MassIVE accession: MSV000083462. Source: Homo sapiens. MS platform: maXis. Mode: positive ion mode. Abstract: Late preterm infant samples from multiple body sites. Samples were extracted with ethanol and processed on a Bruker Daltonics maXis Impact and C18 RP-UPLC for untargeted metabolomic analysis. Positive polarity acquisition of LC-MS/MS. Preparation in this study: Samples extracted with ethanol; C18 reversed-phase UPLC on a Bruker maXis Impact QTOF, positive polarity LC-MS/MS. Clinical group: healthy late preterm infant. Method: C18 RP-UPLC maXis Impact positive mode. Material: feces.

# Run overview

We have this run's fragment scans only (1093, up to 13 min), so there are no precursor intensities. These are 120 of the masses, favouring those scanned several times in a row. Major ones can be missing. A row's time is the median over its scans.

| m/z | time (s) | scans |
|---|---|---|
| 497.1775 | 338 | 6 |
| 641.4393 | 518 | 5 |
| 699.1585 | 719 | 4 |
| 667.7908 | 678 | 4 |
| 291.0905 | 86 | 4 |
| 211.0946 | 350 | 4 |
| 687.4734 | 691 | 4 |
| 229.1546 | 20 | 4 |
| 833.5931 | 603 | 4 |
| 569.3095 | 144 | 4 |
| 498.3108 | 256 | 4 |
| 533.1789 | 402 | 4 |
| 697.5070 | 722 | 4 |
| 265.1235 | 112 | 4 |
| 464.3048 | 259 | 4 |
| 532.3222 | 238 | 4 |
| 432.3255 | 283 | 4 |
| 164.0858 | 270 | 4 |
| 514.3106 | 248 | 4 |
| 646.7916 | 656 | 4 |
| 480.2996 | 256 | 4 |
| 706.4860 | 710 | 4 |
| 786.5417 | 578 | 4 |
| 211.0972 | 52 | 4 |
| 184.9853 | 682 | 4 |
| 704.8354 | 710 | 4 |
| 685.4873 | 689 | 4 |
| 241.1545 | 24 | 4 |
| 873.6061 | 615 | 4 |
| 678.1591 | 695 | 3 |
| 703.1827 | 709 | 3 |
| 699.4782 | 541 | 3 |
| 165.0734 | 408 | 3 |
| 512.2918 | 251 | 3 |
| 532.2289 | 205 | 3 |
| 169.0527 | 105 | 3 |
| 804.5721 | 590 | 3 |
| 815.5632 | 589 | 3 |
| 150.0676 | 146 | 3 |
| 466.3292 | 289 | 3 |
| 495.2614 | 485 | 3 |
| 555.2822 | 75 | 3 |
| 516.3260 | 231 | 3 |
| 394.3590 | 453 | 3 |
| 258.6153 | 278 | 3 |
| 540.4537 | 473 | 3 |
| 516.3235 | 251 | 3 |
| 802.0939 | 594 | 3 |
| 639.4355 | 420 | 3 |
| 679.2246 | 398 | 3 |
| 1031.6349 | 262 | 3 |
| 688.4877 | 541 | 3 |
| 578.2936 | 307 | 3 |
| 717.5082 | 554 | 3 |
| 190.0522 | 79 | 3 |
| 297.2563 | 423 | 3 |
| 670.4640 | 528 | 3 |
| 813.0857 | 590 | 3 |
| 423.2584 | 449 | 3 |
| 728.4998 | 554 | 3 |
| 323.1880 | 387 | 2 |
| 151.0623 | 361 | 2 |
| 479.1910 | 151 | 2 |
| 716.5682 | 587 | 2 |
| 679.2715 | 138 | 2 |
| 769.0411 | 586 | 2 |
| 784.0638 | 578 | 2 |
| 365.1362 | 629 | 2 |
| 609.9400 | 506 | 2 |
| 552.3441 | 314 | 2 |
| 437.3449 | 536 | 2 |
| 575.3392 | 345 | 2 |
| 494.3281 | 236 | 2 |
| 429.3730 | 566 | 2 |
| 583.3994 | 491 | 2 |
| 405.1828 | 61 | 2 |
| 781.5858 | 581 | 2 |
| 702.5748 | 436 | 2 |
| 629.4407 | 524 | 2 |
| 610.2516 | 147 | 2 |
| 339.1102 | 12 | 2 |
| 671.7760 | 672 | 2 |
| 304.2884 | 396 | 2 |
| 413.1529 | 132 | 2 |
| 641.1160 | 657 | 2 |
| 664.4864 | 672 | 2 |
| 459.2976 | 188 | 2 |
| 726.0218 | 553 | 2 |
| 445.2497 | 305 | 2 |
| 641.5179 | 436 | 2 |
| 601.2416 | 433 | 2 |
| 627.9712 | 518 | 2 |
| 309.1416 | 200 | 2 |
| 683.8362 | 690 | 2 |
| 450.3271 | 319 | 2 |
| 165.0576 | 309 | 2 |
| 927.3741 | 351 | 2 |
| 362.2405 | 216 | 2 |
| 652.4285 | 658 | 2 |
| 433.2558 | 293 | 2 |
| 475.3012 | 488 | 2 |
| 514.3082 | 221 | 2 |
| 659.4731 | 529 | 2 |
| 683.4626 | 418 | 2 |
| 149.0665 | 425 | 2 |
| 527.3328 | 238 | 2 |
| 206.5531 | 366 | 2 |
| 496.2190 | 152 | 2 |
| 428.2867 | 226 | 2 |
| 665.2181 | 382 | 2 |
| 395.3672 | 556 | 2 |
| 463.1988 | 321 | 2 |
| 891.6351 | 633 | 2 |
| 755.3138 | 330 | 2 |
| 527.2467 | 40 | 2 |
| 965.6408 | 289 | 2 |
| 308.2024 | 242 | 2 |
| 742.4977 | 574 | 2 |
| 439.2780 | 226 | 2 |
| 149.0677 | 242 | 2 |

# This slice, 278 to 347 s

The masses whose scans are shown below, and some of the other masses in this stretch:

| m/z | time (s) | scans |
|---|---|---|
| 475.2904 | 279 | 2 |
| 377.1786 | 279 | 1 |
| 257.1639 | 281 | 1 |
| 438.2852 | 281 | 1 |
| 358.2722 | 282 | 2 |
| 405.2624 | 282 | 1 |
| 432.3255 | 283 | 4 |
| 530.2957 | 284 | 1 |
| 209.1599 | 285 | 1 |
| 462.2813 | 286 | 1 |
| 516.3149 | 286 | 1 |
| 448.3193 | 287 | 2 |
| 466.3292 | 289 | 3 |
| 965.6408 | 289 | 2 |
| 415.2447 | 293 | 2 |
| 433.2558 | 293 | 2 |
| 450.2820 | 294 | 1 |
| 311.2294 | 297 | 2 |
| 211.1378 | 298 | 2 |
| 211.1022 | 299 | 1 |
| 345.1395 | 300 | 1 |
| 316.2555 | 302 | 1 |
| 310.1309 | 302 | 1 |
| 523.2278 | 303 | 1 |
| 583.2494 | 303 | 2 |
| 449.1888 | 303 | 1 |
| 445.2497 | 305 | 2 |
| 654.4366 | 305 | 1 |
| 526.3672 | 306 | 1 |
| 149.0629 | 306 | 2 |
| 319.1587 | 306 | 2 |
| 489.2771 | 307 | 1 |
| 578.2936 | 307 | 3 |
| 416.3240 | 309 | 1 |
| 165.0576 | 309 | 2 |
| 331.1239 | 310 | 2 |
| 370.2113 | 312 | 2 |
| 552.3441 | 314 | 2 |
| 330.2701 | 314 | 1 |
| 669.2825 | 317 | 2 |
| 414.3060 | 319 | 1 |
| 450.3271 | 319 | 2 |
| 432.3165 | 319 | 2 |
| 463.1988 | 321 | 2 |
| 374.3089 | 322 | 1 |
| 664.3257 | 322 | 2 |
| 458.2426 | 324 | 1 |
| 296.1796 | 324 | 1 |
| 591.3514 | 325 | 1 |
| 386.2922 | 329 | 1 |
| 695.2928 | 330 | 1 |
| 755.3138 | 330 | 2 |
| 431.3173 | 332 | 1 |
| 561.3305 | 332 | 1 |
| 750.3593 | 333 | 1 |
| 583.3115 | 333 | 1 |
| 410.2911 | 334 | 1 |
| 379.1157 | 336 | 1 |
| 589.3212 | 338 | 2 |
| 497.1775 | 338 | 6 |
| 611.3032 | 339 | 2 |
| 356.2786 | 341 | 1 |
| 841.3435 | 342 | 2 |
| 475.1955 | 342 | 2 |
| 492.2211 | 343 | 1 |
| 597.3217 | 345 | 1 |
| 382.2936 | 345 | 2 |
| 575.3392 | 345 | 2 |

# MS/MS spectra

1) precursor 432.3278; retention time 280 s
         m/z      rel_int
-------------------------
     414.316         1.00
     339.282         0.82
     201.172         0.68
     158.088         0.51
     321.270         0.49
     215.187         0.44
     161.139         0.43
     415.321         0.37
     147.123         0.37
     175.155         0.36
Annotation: Neutral losses: H2O to 414.316.

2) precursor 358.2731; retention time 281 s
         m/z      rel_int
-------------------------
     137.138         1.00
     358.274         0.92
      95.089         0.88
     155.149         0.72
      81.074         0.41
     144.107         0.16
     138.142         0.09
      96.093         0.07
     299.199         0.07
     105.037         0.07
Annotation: Ion formula probably C18H36N3O4+. This spectrum alone may not be enough to confirm it. Much of the strong signal is not assigned to this ion.

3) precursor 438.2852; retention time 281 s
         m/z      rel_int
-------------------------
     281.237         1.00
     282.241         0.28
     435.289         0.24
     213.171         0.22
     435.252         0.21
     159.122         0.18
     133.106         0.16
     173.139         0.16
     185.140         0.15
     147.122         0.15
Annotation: No confident match or formula.

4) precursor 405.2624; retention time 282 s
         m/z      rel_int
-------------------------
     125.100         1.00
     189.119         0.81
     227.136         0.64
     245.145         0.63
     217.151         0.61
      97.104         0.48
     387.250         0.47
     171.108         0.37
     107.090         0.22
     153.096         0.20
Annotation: Ion formula probably C24H37O5+. This scan alone may not settle the call. Much of the strong signal is not assigned to this ion.

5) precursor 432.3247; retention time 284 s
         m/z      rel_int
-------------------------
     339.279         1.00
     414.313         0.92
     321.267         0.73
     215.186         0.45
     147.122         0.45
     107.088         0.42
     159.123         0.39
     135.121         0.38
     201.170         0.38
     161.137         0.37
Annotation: Neutral losses: H2O to 414.313.

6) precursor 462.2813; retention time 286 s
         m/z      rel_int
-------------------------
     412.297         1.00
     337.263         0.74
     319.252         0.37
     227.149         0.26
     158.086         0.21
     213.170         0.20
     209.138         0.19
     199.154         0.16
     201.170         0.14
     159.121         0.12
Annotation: Ion formula probably C26H40NO6+. This scan alone may not settle the call.
Peaks:
209.138 = C9H21O5+

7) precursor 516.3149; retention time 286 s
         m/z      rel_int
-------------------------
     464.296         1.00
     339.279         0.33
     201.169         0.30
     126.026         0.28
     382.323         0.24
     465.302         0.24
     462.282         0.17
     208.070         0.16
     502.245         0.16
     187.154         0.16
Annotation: Neutral losses: 3 H2O to 462.282.

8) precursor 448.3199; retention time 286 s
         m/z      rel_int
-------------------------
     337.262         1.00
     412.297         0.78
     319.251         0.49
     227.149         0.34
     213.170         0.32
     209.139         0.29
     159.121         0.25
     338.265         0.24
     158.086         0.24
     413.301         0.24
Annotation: Neutral losses: 2 H2O to 412.297.

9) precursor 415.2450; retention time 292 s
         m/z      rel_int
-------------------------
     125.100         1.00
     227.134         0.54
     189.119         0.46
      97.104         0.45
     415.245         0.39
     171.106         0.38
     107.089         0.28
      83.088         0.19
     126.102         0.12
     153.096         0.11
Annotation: Ion formula probably C23H36NaO5+. This ion alone may not settle the call. Much of the strong signal is not assigned to this ion.

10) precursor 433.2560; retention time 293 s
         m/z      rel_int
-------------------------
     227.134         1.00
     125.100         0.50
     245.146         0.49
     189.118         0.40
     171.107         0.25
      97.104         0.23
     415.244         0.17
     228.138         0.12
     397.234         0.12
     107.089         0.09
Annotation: Neutral losses: H2O to 415.244, 2 H2O to 397.234.

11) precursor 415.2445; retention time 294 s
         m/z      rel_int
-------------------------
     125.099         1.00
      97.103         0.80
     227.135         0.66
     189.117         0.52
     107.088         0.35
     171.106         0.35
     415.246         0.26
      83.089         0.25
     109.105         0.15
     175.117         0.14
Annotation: Ion formula probably C23H36NaO5+. This ion alone may not settle the call. Much of the strong signal is not assigned to this ion.

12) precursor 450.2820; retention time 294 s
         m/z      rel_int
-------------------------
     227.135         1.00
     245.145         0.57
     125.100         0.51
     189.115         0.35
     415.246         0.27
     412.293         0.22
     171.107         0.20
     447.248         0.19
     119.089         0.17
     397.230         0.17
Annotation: Neutral losses: H2O + NH3 to 415.246.

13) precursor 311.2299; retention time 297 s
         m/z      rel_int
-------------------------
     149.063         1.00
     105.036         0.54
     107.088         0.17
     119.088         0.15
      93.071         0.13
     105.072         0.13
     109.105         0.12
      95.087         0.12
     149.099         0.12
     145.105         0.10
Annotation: Small ions: 95.087 C7H11+, 93.071 C7H9+.

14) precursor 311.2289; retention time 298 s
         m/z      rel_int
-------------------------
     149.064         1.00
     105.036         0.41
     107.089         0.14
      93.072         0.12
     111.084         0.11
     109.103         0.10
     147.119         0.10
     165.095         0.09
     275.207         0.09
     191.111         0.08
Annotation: Small ions: 109.103 C8H13+.

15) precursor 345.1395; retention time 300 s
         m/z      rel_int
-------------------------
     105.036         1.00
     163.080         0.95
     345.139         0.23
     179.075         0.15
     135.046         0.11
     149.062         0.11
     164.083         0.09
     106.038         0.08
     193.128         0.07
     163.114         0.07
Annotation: Candidate ion formulas, none certain: C17H21N4O2S+ 0.15.

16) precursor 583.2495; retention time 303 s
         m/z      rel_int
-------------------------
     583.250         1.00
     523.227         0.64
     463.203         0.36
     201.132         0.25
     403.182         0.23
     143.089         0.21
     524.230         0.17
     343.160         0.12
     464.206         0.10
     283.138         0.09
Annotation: Ion formula probably C33H35N4O6+. This scan alone may not settle the call.
Peaks:
201.132 = C8H17N4O2+
283.138 = C12H19N4O4+
343.160 = C14H23N4O6+
523.227 = C32H31N2O5+ (loss of CH4N2O)
583.250 = C33H35N4O6+ (precursor)

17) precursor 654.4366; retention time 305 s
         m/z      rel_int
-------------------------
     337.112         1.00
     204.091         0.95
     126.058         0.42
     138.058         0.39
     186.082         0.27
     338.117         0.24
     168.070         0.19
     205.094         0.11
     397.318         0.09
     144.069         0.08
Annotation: Candidate ion formulas, none certain: C32H65NO10P+ 0.10.

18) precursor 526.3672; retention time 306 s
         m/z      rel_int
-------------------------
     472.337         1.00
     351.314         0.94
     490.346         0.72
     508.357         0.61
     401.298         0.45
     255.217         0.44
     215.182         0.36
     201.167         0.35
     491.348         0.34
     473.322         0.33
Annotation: Neutral losses: H2O to 508.357, 2 H2O to 490.346, 3 H2O to 472.337.

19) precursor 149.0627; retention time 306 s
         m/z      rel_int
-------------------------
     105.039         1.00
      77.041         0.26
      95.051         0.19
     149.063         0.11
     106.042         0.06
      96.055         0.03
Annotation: Candidate ion formulas, none certain: C6H13O2S+ 0.32.

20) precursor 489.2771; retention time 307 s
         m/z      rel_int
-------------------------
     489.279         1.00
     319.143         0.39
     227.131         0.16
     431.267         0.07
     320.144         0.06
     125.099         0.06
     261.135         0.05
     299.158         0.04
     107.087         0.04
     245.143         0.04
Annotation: Small ions: 107.087 C8H11+.

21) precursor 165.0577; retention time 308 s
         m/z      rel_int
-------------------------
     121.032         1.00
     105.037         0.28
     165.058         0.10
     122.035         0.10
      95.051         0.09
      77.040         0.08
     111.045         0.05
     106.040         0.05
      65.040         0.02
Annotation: Candidate ion formulas, none certain: C6H13O3S+ 0.73. If right, neutral C6H12O3S, [M+H]+. Under C6H13O3S+: peaks explained: 121.032 C4H9O2S+, 111.045 C6H7O2+, 105.037 C4H9OS+. Neutral losses: C2H4O2 to 105.037.

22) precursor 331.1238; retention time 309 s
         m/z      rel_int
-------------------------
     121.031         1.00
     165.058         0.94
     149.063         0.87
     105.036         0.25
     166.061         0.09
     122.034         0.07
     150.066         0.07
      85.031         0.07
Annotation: Candidate ion formulas, none certain: C16H19N4O2S+ 0.21.

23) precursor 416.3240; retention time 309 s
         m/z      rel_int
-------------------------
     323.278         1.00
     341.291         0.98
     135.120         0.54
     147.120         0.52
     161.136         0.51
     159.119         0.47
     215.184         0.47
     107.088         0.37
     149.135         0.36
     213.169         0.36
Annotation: Neutral losses: C2H5NO2 to 341.291.

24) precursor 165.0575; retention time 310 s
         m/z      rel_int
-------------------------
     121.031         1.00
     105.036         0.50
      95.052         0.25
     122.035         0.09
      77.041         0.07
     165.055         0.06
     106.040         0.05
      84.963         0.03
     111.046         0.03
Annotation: Candidate ion formulas, none certain: C6H13O3S+ 0.32. Neutral losses: C2H4O2 to 105.036.

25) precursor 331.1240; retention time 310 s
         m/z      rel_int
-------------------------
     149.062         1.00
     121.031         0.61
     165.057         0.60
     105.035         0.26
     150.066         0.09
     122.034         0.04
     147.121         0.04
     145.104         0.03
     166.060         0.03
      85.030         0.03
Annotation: Candidate ion formulas, none certain: C16H19N4O2S+ 0.16.

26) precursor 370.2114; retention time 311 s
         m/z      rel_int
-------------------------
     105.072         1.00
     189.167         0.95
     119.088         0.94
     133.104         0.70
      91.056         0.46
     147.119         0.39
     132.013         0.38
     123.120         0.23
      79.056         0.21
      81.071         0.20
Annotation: Small ions: 81.071 C6H9+, 79.056 C6H7+.

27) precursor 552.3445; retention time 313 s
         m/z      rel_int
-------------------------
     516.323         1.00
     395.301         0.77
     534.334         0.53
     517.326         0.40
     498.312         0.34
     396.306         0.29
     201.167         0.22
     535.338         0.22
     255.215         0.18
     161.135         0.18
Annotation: Neutral losses: H2O to 534.334, 2 H2O to 516.323, 3 H2O to 498.312.

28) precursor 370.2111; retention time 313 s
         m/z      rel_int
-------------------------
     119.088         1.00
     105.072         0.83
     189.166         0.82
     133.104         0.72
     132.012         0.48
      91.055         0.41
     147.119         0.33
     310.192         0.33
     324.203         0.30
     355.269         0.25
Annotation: Neutral losses: CH2O2 to 324.203, C2H4O2 to 310.192.

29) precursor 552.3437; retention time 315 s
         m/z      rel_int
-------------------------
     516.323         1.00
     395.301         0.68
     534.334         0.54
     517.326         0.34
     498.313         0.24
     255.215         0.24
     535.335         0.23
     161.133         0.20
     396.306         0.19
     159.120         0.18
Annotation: Ion formula probably C30H50NO6S+. Likely class: Steroids and steroid derivatives.
Peaks:
159.120 = C9H19S+
161.133 = C12H17+
255.215 = C16H31S+
395.301 = C24H43O2S+

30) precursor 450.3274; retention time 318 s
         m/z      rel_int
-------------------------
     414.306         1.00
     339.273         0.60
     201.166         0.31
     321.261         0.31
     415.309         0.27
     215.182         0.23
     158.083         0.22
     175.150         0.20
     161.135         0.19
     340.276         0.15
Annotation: Ion formula C26H44NO5+; adduct and structure open. Likely class: Steroids and steroid derivatives.
Peaks:
158.083 = C7H12NO3+
175.150 = C13H19+
201.166 = C15H21+

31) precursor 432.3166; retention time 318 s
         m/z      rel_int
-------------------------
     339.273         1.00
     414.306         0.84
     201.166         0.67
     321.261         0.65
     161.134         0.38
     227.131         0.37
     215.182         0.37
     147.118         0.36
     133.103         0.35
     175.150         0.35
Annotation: Ion formula C26H42NO4+; adduct and structure open. Likely class: Steroids and steroid derivatives. This scan alone may not settle the call.
Peaks:
133.103 = C10H13+
147.118 = C11H15+
161.134 = C12H17+
175.150 = C13H19+
201.166 = C15H21+
215.182 = C16H23+
321.261 = C24H33+

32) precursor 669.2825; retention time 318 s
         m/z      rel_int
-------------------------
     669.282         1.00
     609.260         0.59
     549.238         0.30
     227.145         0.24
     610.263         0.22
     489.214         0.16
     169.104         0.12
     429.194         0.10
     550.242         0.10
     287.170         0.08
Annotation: Neutral losses: C2H4O2 to 609.260, C6H12O6 to 489.214.

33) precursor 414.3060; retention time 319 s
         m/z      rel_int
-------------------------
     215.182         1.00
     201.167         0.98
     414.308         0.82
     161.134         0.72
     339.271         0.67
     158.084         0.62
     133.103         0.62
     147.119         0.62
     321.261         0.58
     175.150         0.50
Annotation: Candidate ion formulas, none certain: C23H44NO3S+ 0.27. Neutral losses: C2H5NO2 to 339.271.

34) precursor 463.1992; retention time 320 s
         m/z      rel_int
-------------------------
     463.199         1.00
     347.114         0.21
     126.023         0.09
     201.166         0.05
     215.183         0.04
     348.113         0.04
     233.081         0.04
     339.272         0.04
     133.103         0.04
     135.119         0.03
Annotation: Ion formula probably C22H32NaO9+. This scan alone may not settle the call.
Peaks:
133.103 = C10H13+
135.119 = C10H15+
201.166 = C15H21+
347.114 = C16H20NaO7+
463.199 = C22H32NaO9+ (precursor)

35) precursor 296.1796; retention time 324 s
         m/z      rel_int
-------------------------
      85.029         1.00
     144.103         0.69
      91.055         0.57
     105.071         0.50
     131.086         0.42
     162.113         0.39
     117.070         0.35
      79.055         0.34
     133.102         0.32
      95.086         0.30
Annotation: Small ions: 85.029 C4H5O2+, 79.055 C6H7+.

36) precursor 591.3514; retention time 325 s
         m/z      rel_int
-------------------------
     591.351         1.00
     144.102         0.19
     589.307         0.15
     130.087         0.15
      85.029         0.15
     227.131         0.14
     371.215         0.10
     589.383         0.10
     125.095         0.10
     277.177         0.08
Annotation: Ion formula probably C32H51N2O6S+. This scan alone may not settle the call.
Peaks:
85.029 = C4H5O2+
125.095 = C8H13O+
130.087 = C6H12NO2+
144.102 = C7H14NO2+
591.351 = C32H51N2O6S+ (precursor)

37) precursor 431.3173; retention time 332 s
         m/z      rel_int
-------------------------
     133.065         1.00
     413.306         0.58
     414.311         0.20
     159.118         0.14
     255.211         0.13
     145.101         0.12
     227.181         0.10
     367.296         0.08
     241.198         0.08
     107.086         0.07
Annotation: Ion formula C27H43O4+; adduct and structure open. Likely class: Steroids and steroid derivatives.
Peaks:
107.086 = C8H11+
133.065 = C9H9O+
145.101 = C11H13+
159.118 = C12H15+
227.181 = C17H23+
241.198 = C18H25+
255.211 = C19H27+
367.296 = C26H39O+ (loss of CH2O2 + H2O)
413.306 = C27H41O3+ (loss of H2O)

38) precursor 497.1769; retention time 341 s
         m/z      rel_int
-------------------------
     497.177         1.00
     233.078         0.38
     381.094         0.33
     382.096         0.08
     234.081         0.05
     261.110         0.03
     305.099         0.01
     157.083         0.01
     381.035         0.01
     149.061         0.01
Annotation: C25H30NaO9+; most likely C25H30O9 as [M+Na]+. No structure assigned. Likely class: Benzene and substituted derivatives.
Peaks:
233.078 = C11H14NaO4+
381.094 = C19H18NaO7+
497.177 = C25H30NaO9+ (precursor)

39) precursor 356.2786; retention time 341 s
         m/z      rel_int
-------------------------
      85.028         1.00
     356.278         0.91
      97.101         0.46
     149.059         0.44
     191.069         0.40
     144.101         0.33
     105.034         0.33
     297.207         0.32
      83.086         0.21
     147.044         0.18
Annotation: acylcarnitine; CAR 13:1; C20H37NO4; [M+H]+. The chain is known only by its carbons and double bonds.
Peaks:
83.086 = C6H11+
85.028 = C4H5O2+
97.101 = C7H13+
105.034 = C7H5O+
144.101 = C7H14NO2+
147.044 = C9H7O2+
149.059 = C9H9O2+
297.207 = C17H29O4+ (loss of C3H9N)
356.278 = C20H38NO4+ (precursor)

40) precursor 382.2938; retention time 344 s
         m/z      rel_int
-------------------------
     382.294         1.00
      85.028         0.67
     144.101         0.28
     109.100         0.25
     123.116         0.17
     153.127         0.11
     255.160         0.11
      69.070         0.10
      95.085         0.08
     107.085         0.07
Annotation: [M+H]+ of CAR 15:2, C22H39NO4 (rule-based lipid annotation). Double-bond position and branching are not determined.
Peaks:
69.070 = C5H9+
85.028 = C4H5O2+
95.085 = C7H11+
107.085 = C8H11+
109.100 = C8H13+
123.116 = C9H15+
144.101 = C7H14NO2+
153.127 = C10H17O+
255.160 = C14H23O4+
382.294 = C22H40NO4+ (precursor)

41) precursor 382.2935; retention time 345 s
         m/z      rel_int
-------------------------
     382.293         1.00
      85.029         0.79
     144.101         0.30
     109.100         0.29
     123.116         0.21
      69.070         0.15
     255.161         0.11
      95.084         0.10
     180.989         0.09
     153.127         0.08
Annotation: Ion formula C22H40NO4+; adduct and structure open.
Peaks:
69.070 = C5H9+
85.029 = C4H5O2+
109.100 = C8H13+
123.116 = C9H15+
144.101 = C7H14NO2+
153.127 = C10H17O+
255.161 = C14H23O4+
382.293 = C22H40NO4+ (precursor)

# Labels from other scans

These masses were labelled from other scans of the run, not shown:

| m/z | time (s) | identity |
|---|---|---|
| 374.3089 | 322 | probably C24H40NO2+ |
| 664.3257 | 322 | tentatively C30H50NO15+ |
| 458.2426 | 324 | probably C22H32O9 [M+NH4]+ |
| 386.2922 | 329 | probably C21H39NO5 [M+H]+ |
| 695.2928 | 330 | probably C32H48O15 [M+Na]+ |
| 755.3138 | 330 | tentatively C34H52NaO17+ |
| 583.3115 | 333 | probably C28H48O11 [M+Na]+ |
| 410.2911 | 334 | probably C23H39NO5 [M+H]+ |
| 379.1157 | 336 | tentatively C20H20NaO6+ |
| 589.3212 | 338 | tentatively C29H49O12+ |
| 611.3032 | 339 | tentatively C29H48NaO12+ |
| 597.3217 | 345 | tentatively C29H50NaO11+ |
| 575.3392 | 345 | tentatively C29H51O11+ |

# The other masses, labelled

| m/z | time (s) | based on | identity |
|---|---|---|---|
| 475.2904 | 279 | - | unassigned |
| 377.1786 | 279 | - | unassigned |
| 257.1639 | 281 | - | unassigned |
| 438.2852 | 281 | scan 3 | unassigned |
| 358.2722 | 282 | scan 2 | tentatively C18H36N3O4+ (the spectrum may be mixed) |
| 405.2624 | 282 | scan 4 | tentatively C24H37O5+ (the spectrum may be mixed) |
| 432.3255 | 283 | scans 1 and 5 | unassigned |
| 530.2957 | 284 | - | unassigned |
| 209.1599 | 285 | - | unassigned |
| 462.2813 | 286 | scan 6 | tentatively C26H40NO6+ |
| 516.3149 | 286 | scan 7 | unassigned |
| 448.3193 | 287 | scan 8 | unassigned |
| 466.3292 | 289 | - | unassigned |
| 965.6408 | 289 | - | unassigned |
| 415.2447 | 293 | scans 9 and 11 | tentatively C23H36NaO5+ (the spectrum may be mixed) |
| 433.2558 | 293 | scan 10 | unassigned |
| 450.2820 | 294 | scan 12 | unassigned |
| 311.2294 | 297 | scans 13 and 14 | unassigned |
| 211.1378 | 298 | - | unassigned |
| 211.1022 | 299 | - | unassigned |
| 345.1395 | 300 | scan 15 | unassigned |
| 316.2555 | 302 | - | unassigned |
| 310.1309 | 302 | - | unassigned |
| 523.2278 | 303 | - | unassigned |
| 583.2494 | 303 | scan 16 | tentatively C33H35N4O6+ |
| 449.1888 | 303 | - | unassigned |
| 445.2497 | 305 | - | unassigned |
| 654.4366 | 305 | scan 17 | unassigned |
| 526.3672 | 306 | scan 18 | unassigned |
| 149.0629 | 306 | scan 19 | unassigned |
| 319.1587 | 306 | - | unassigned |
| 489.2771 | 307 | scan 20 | unassigned |
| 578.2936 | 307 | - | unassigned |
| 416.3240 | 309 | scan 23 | unassigned |
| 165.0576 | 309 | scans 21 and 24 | unassigned |
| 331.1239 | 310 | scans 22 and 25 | unassigned |
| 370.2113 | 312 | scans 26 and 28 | unassigned |
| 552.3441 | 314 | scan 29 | tentatively C30H50NO6S+ |
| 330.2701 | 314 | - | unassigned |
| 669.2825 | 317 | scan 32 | unassigned |
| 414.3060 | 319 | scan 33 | unassigned |
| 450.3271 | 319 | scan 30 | C26H44NO5+ |
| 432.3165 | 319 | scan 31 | probably C26H42NO4+ |
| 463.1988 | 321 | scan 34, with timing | probably [M+Na]+ of the molecule that gives 458.2426 (C22H32O9) |
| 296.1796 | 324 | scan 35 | unassigned |
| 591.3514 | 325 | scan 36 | tentatively C32H51N2O6S+ |
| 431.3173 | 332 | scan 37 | C27H43O4+ |
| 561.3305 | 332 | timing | probably [M+H]+ of the molecule that gives 583.3115 (C28H48O11) |
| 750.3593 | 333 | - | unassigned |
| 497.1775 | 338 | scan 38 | probably C25H30O9 [M+Na]+ |
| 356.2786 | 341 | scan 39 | CAR 13:1, C20H37NO4 [M+H]+ |
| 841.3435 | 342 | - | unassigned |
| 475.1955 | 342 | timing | probably [M+H]+ of the molecule that gives 497.1775 (C25H30O9) |
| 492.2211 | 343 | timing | probably [M+NH4]+ of the molecule that gives 497.1775 (C25H30O9) |
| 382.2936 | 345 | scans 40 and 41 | CAR 15:2, C22H39NO4 [M+H]+ |

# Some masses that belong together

- At 324 s, 2 masses probably come from one molecule, C22H32O9: 458.2426 [M+NH4]+ and 463.1988 [M+Na]+.
- At 333 s, 2 masses probably come from one molecule, C28H48O11: 583.3115 [M+Na]+ and 561.3305 [M+H]+.
- At 338 s, 3 masses probably come from one molecule, C25H30O9: 497.1775 [M+Na]+, 475.1955 [M+H]+ and 492.2211 [M+NH4]+.